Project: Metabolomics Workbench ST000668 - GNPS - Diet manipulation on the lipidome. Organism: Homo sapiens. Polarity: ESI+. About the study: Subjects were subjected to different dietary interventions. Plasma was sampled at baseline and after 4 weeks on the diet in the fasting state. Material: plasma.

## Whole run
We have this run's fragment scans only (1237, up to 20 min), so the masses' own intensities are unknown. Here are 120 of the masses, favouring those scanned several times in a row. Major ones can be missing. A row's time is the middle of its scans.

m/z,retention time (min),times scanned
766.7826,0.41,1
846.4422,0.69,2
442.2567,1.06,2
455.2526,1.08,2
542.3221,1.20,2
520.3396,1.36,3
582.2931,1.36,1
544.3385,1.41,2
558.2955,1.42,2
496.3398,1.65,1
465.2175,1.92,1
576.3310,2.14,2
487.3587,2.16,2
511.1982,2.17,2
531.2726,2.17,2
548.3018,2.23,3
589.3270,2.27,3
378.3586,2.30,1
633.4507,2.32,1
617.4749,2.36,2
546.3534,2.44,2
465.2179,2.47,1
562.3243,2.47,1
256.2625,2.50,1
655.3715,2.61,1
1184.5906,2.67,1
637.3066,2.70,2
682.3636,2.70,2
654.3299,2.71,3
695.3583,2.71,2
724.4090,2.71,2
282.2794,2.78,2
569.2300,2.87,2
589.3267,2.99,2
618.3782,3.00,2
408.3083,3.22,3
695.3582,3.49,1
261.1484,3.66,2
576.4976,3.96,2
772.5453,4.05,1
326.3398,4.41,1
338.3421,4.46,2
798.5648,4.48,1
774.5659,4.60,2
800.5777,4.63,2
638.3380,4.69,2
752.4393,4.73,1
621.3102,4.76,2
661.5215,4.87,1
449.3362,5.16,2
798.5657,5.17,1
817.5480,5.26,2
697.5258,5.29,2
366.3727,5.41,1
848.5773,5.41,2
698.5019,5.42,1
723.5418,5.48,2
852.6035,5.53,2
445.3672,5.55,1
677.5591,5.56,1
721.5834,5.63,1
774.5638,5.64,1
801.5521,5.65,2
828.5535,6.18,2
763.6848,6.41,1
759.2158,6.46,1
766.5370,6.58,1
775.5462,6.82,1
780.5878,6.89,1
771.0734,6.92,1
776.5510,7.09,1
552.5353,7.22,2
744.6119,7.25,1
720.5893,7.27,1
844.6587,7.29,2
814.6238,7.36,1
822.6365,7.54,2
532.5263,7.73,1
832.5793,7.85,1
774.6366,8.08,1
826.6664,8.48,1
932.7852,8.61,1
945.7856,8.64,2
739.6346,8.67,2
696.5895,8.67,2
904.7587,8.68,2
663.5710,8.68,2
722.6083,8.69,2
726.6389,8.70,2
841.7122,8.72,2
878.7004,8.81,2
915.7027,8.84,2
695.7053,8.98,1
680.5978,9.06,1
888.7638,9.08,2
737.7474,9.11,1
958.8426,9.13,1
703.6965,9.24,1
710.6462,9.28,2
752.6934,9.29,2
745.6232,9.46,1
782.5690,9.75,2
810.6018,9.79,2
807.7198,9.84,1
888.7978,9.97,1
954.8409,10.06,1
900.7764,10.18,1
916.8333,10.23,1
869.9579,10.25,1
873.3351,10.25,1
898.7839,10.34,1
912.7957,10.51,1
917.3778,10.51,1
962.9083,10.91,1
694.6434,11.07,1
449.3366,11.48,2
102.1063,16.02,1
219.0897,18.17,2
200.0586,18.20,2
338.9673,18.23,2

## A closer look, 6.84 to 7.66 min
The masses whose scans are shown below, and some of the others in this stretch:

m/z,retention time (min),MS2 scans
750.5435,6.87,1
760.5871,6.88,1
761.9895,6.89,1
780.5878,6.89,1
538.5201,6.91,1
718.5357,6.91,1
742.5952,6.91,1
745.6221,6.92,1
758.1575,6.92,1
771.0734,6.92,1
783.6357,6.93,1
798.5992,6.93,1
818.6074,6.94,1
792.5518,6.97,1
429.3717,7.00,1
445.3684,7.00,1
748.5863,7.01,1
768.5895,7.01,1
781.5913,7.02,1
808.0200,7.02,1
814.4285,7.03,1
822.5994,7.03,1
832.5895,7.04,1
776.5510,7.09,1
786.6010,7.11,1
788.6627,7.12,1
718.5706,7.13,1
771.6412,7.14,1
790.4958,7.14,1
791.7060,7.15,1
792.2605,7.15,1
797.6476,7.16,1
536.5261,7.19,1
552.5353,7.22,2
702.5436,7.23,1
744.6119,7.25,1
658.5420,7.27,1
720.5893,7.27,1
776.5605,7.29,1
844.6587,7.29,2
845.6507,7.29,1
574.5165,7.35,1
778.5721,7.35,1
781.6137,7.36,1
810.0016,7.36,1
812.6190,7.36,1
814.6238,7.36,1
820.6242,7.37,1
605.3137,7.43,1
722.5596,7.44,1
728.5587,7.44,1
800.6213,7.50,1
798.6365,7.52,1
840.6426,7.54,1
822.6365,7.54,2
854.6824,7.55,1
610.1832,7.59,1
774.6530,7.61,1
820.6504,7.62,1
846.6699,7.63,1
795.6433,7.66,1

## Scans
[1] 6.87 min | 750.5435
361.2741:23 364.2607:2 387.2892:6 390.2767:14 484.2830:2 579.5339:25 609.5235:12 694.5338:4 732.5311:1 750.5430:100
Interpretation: C43H77NO7P+; most likely C43H76NO7P as [M+H]+. No structure assigned. Class: Glycerophospholipids.
Assigned peaks:
  m/z 361.2741 C23H37O3+
  m/z 364.2607 C18H39NO4P+
  m/z 387.2892 C25H39O3+
  m/z 484.2830 C25H43NO6P+
  m/z 579.5339 C37H71O4+
  m/z 609.5235 C41H69O3+
  m/z 694.5338 C41H75O6P+•
  m/z 732.5311 C43H75NO6P+ (H2O lost)
  m/z 750.5430 C43H77NO7P+ (precursor)

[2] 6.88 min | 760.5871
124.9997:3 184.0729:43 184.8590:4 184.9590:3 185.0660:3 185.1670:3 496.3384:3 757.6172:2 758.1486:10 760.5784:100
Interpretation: Level 3: PC 34:1 | C42H82NO8P | [M+H]+.
Assigned peaks:
  m/z 124.9997 C2H6O4P+
  m/z 184.0729 C5H15NO4P+
  m/z 496.3384 C24H51NO7P+
  m/z 760.5784 C42H83NO8P+ (precursor)

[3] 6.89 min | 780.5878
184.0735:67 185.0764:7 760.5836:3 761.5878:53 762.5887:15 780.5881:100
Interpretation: Tentative composition C45H83NO7P+.

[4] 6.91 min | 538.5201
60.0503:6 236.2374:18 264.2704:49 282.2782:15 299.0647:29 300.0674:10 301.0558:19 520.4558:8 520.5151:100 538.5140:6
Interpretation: Fragments are those of a ceramide. Mass fits Cer 34:1;O2, C34H67NO3, as [M+H]+.
Assigned peaks:
  m/z 236.2374 C16H30N+
  m/z 282.2782 C18H36NO+
  m/z 538.5140 C34H68NO3+ (precursor)

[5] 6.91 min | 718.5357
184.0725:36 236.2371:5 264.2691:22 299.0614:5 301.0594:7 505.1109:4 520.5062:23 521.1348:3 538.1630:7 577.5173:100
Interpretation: Tentative composition C39H77NO8P+. Class: Glycerophospholipids.
Assigned peaks:
  m/z 184.0725 C5H15NO4P+
  m/z 236.2371 C16H30N+
  m/z 264.2691 C18H34N+
  m/z 520.5062 C34H66NO2+
  m/z 577.5173 C37H69O4+

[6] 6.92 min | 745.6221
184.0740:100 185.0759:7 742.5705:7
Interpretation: [M+H]+ of SM 37:1;O2, C42H85N2O6P (rule-based lipid annotation).
Assigned peaks:
  m/z 184.0740 C5H15NO4P+

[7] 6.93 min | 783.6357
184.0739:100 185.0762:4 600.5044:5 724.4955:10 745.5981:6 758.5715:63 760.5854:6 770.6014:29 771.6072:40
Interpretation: Fragments are those of a sphingomyelin. Mass fits SM 40:3;O2, C45H87N2O6P, as [M+H]+.
Assigned peaks:
  m/z 184.0739 C5H15NO4P+

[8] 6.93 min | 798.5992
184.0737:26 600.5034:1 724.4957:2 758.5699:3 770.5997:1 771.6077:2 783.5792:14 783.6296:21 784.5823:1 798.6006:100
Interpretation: Tentative composition C45H85NO8P+. Class: Glycerophospholipids.
Assigned peaks:
  m/z 184.0737 C5H15NO4P+
  m/z 758.5699 C42H81NO8P+ (C3H4 lost)
  m/z 783.5792 C44H82NO8P+•
  m/z 798.6006 C45H85NO8P+ (precursor)

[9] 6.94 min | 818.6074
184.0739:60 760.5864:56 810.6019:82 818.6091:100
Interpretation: Tentative composition C48H85NO7P+. A better scan would help confirm this.

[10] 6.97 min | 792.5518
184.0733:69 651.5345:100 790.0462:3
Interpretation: Tentative composition C45H79NO8P+. Class: Glycerophospholipids.
Assigned peaks:
  m/z 184.0733 C5H15NO4P+
  m/z 651.5345 C43H71O4+

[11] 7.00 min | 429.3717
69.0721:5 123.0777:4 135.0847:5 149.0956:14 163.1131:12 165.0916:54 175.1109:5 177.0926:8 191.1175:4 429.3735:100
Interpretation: Composition C29H49O2+; not identified further. A better scan would help confirm this.
Possible structures (probability):
  Cc1c(C)c2c(c(C)c1O)C=CC(C)(CCCC(C)CCCC(C)CCCC(C)C)O2 as [M+H]+, p=10%
  Tocopherylquinone, CC1=C(C)C(=O)C(CCC(C)(O)CCCC(C)CCCC(C)CCCC(C)C)=C(C)C1=O as [M+H-H2O]+, p=7%
  Cc1c(C)c2c(c(C)c1O)CCC(C)(CCCC(C)CCCC(C)CCCC(C)(C)O)O2 as [M+H-H2O]+, p=3%
  13-hydroxy-alpha-tocopherol, Cc1c(C)c2c(c(C)c1O)CCC(C)(CCCC(C)CCCC(C)CCCC(C)CO)O2 as [M+H-H2O]+, p=3%
  not listed, p=77%
Assigned peaks:
  m/z 149.0956 C10H13O+
  m/z 165.0916 C10H13O2+
  m/z 175.1109 C12H15O+
  m/z 429.3735 C29H49O2+ (precursor)

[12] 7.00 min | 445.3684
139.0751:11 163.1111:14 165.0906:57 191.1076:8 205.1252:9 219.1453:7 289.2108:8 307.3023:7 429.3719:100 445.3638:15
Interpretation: Composition C29H49O3+; not identified further. A better scan would help confirm this.

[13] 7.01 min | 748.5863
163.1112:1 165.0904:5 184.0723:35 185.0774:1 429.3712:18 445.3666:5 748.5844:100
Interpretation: phosphatidylcholine; PC 33:0; C41H82NO8P; [M+H]+.
Assigned peaks:
  m/z 165.0904 C10H13O2+
  m/z 184.0723 C5H15NO4P+
  m/z 748.5844 C41H83NO8P+ (precursor)

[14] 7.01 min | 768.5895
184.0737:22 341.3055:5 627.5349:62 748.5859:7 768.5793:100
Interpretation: A weak lead: PC O-36:4, C44H82NO7P, [M+H]+. A better scan would help confirm this.
Assigned peaks:
  m/z 184.0737 C5H15NO4P+
  m/z 341.3055 C21H41O3+
  m/z 627.5349 C41H71O4+

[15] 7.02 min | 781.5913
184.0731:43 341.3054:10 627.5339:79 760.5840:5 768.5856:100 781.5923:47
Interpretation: Tentative composition C45H83NO7P+. The selected precursor is its M+1 isotope peak.

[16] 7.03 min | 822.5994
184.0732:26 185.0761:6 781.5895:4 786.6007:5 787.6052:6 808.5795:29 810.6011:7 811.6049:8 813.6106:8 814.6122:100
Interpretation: Tentative composition C47H85NO8P+.

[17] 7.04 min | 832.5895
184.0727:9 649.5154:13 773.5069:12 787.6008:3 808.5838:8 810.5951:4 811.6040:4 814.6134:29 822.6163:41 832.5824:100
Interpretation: Tentative composition C48H83NO8P+.

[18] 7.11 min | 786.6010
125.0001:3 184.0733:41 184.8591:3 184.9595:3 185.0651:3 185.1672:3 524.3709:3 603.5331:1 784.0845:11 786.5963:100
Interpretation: Lipid: PC 36:2 (C44H84NO8P, [M+H]+).
Assigned peaks:
  m/z 125.0001 C2H6O4P+
  m/z 184.0733 C5H15NO4P+
  m/z 524.3709 C26H55NO7P+
  m/z 786.5963 C44H85NO8P+ (precursor)

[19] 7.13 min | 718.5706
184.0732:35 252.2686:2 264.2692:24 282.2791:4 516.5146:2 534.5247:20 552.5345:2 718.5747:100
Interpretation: Lipid: PC O-32:1 (C40H80NO7P, [M+H]+).
Assigned peaks:
  m/z 184.0732 C5H15NO4P+
  m/z 252.2686 C17H34N+
  m/z 264.2692 C18H34N+
  m/z 282.2791 C18H36NO+
  m/z 516.5146 C35H66NO+
  m/z 534.5247 C35H68NO2+
  m/z 552.5345 C35H70NO3+
  m/z 718.5747 C40H81NO7P+ (precursor)

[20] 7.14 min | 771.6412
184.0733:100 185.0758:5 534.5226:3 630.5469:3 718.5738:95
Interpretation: sphingomyelin; SM 39:2;O2; C44H87N2O6P; [M+H]+.
Assigned peaks:
  m/z 184.0733 C5H15NO4P+

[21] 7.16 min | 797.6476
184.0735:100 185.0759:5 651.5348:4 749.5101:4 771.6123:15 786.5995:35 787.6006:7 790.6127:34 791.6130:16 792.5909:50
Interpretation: [M+H]+ of SM 41:3;O2, C46H89N2O6P.

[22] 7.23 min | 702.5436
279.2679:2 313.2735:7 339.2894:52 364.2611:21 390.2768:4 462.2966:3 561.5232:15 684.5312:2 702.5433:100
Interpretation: C39H77NO7P+; most likely C39H76NO7P as [M+H]+. No structure assigned. Class: Glycerophospholipids.
Assigned peaks:
  m/z 313.2735 C19H37O3+
  m/z 339.2894 C21H39O3+
  m/z 390.2768 C20H41NO4P+
  m/z 462.2966 C23H45NO6P+
  m/z 561.5232 C37H69O3+
  m/z 702.5433 C39H77NO7P+ (precursor)

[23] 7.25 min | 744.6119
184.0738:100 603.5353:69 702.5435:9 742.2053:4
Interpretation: Ranked ion formulas (unconfirmed): C46H82NO6+, score 0.24.

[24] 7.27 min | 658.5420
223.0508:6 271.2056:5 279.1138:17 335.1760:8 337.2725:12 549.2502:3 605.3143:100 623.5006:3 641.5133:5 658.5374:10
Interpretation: Tentative composition C41H72NO5+. A better scan would help confirm this. Some main peaks are unassigned, so the spectrum may be mixed.

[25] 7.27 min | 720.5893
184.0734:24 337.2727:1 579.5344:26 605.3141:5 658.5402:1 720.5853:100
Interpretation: [M+H]+ of PC O-32:0, C40H82NO7P (rule-based lipid annotation).
Assigned peaks:
  m/z 184.0734 C5H15NO4P+
  m/z 337.2727 C21H37O3+
  m/z 579.5344 C37H71O4+
  m/z 720.5853 C40H83NO7P+ (precursor)

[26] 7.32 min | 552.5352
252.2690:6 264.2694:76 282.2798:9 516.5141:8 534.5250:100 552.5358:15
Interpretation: Level 3: Cer 18:1;O2/17:0 | C35H69NO3 | [M+H]+.
Assigned peaks:
  m/z 252.2690 C17H34N+
  m/z 264.2694 C18H34N+
  m/z 282.2798 C18H36NO+
  m/z 516.5141 C35H66NO+ (2 H2O lost)
  m/z 534.5250 C35H68NO2+ (H2O lost)
  m/z 552.5358 C35H70NO3+ (precursor)

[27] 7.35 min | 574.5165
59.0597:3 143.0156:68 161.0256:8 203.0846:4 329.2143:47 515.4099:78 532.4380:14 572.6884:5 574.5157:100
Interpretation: Composition C35H69NNaO3+; not identified further. This ion alone may not settle the call. Some main peaks are unassigned, so the spectrum may be mixed.

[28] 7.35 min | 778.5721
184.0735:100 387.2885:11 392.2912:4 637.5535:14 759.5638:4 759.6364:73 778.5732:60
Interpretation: Tentative composition C45H81NO7P+. Class: Glycerophospholipids. A better scan would help confirm this.
Assigned peaks:
  m/z 184.0735 C5H15NO4P+
  m/z 387.2885 C25H39O3+
  m/z 778.5732 C45H81NO7P+ (precursor)

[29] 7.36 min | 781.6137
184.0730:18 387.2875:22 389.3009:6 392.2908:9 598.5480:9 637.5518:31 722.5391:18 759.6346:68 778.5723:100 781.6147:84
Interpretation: Tentative composition C43H87N2NaO6P+. A better scan would help confirm this.

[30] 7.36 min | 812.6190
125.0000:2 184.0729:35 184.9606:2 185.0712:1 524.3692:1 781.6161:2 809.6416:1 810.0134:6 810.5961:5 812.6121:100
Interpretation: PC 38:3, C46H86NO8P, [M+H]+; phosphatidylcholine by its class-specific fragments. Only the total of carbons and double bonds is known.
Assigned peaks:
  m/z 125.0000 C2H6O4P+
  m/z 184.0729 C5H15NO4P+
  m/z 524.3692 C26H55NO7P+
  m/z 812.6121 C46H87NO8P+ (precursor)

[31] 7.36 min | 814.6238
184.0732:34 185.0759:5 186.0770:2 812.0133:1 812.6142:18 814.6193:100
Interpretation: Probably PC 38:3, C46H86NO8P, as [M+H]+. The selected precursor is its M+2 isotope peak.

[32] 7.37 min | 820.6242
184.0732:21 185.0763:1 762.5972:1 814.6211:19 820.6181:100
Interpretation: Lipid: PC O-40:6 (C48H86NO7P, [M+H]+). Sum composition; the individual chains are not resolved.
Assigned peaks:
  m/z 184.0732 C5H15NO4P+
  m/z 820.6181 C48H87NO7P+ (precursor)

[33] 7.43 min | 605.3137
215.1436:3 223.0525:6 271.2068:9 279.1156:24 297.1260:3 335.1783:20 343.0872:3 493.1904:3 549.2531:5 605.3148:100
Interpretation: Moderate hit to Bis (2,4-di-tert-butylphenyl) pentaerythritol diphosphite, P1(Oc2ccc(C(C)(C)C)cc2C(C)(C)C)OCC2(CO1)COP(Oc1ccc(C(C)(C)C)cc1C(C)(C)C)OC2; C33H50O6P2 as [M+H]+. The formula is firmer than the structure.
Assigned peaks:
  m/z 215.1436 C15H19O+
  m/z 223.0525 C11H12O3P+
  m/z 271.2068 C19H27O+
  m/z 335.1783 C19H28O3P+
  m/z 605.3148 C33H51O6P2+ (precursor)

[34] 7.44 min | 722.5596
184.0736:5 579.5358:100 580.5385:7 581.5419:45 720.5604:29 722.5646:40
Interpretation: Tentative composition C39H79NO8P+. The selected precursor is its M+2 isotope peak.

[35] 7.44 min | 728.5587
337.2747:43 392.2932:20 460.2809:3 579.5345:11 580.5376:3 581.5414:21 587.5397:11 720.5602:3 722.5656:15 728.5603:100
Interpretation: C41H79NO7P+; most likely C41H78NO7P as [M+H]+. No structure assigned. Class: Glycerophospholipids.
Assigned peaks:
  m/z 337.2747 C21H37O3+
  m/z 460.2809 C23H43NO6P+
  m/z 579.5345 C37H71O4+
  m/z 587.5397 C39H71O3+
  m/z 728.5603 C41H79NO7P+ (precursor)

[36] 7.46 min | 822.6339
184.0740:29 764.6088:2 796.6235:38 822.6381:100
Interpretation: ether phosphatidylcholine; PC O-40:5; C48H88NO7P; [M+H]+.
Assigned peaks:
  m/z 184.0740 C5H15NO4P+
  m/z 796.6235 C46H87NO7P+ (C2H2 lost)
  m/z 822.6381 C48H89NO7P+ (precursor)

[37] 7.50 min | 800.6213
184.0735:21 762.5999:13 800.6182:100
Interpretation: Tentative composition C45H87NO8P+. A better scan would help confirm this.
Assigned peaks:
  m/z 184.0735 C5H15NO4P+
  m/z 762.5999 C42H85NO8P+ (C3H2 lost)
  m/z 800.6182 C45H87NO8P+ (precursor)

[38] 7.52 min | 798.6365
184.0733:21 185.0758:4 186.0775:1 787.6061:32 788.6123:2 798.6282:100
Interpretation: ether phosphatidylcholine; PC O-38:3; C46H88NO7P; [M+H]+.
Assigned peaks:
  m/z 184.0733 C5H15NO4P+
  m/z 798.6282 C46H89NO7P+ (precursor)

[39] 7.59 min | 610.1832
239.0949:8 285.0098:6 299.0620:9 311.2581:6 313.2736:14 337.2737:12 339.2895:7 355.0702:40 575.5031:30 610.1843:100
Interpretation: Reads as siloxane background ion.

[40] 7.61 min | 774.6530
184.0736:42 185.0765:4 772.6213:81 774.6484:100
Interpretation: Tentative composition C44H90N2O6P+. The selected precursor is its M+1 isotope peak.

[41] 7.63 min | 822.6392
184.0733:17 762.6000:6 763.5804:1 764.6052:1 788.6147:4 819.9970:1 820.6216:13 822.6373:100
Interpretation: Lipid: PC O-40:5 (C48H88NO7P, [M+H]+).
Assigned peaks:
  m/z 184.0733 C5H15NO4P+
  m/z 822.6373 C48H89NO7P+ (precursor)

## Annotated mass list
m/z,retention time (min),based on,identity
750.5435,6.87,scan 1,probably C43H76NO7P [M+H]+
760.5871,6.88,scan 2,"PC 34:1, C42H82NO8P [M+H]+"
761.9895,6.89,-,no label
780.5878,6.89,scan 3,tentatively C45H83NO7P+
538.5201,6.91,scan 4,"Cer 34:1;O2, C34H67NO3 [M+H]+"
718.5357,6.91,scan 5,tentatively C39H77NO8P+
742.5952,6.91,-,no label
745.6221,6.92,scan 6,"SM 37:1;O2, C42H85N2O6P [M+H]+"
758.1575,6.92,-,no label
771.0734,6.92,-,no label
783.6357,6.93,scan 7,"SM 40:3;O2, C45H87N2O6P [M+H]+"
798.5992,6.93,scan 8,tentatively C45H85NO8P+
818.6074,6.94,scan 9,tentatively C48H85NO7P+
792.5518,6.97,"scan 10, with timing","tentatively C45H79NO8P+, though it may just be [M+2Na-H]+ of the molecule that gives 748.5863 (PC 33:0)"
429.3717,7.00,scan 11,probably C29H49O2+
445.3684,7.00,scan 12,probably C29H49O3+
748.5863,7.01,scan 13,"PC 33:0, C41H82NO8P [M+H]+"
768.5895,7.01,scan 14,"tentatively PC O-36:4, C44H82NO7P [M+H]+"
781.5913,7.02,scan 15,perhaps an isotope peak of C45H83NO7P+
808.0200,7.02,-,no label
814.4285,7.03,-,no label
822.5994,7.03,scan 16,tentatively C47H85NO8P+
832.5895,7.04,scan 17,tentatively C48H83NO8P+
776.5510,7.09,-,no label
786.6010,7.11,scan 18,"PC 36:2, C44H84NO8P [M+H]+"
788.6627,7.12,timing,probably [M+NH4]+ of the molecule that gives 771.6412 (SM 39:2;O2)
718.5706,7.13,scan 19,"PC O-32:1, C40H80NO7P [M+H]+"
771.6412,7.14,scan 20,"SM 39:2;O2, C44H87N2O6P [M+H]+"
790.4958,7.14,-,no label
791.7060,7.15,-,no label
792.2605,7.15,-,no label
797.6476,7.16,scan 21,"likely SM 41:3;O2, C46H89N2O6P [M+H]+"
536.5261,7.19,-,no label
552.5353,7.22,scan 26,"Cer 18:1;O2/17:0, C35H69NO3 [M+H]+"
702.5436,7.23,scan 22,probably C39H76NO7P [M+H]+
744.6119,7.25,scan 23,no label
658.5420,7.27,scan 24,tentatively C41H72NO5+ (the spectrum may be mixed)
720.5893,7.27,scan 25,"PC O-32:0, C40H82NO7P [M+H]+"
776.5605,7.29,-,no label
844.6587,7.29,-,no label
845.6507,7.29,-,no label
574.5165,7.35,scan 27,probably C35H69NNaO3+ (the spectrum may be mixed)
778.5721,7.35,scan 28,tentatively C45H81NO7P+
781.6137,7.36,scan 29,tentatively C43H87N2NaO6P+
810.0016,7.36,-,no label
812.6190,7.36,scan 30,"PC 38:3, C46H86NO8P [M+H]+"
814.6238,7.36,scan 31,perhaps an isotope peak of C46H87NO8P+
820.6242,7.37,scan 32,"PC O-40:6, C48H86NO7P [M+H]+"
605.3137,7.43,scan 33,"tentatively Bis (2,4-di-tert-butylphenyl) pentaerythritol diphosphite or an isomer, C33H50O6P2 [M+H]+, usually a lab contaminant"
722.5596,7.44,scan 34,perhaps an isotope peak of C39H79NO8P+
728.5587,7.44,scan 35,probably C41H78NO7P [M+H]+
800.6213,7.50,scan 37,tentatively C45H87NO8P+
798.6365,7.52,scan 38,"PC O-38:3, C46H88NO7P [M+H]+"
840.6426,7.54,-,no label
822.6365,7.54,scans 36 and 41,"PC O-40:5, C48H88NO7P [M+H]+"
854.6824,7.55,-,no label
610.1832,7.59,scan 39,probably a siloxane background ion
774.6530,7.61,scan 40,perhaps an isotope peak of C44H90N2O6P+
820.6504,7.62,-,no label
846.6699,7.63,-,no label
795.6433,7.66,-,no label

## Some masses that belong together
- At 7.14 min, 2 masses probably come from one molecule, SM 39:2;O2 (C44H87N2O6P): 771.6412 [M+H]+ and 788.6627 [M+NH4]+.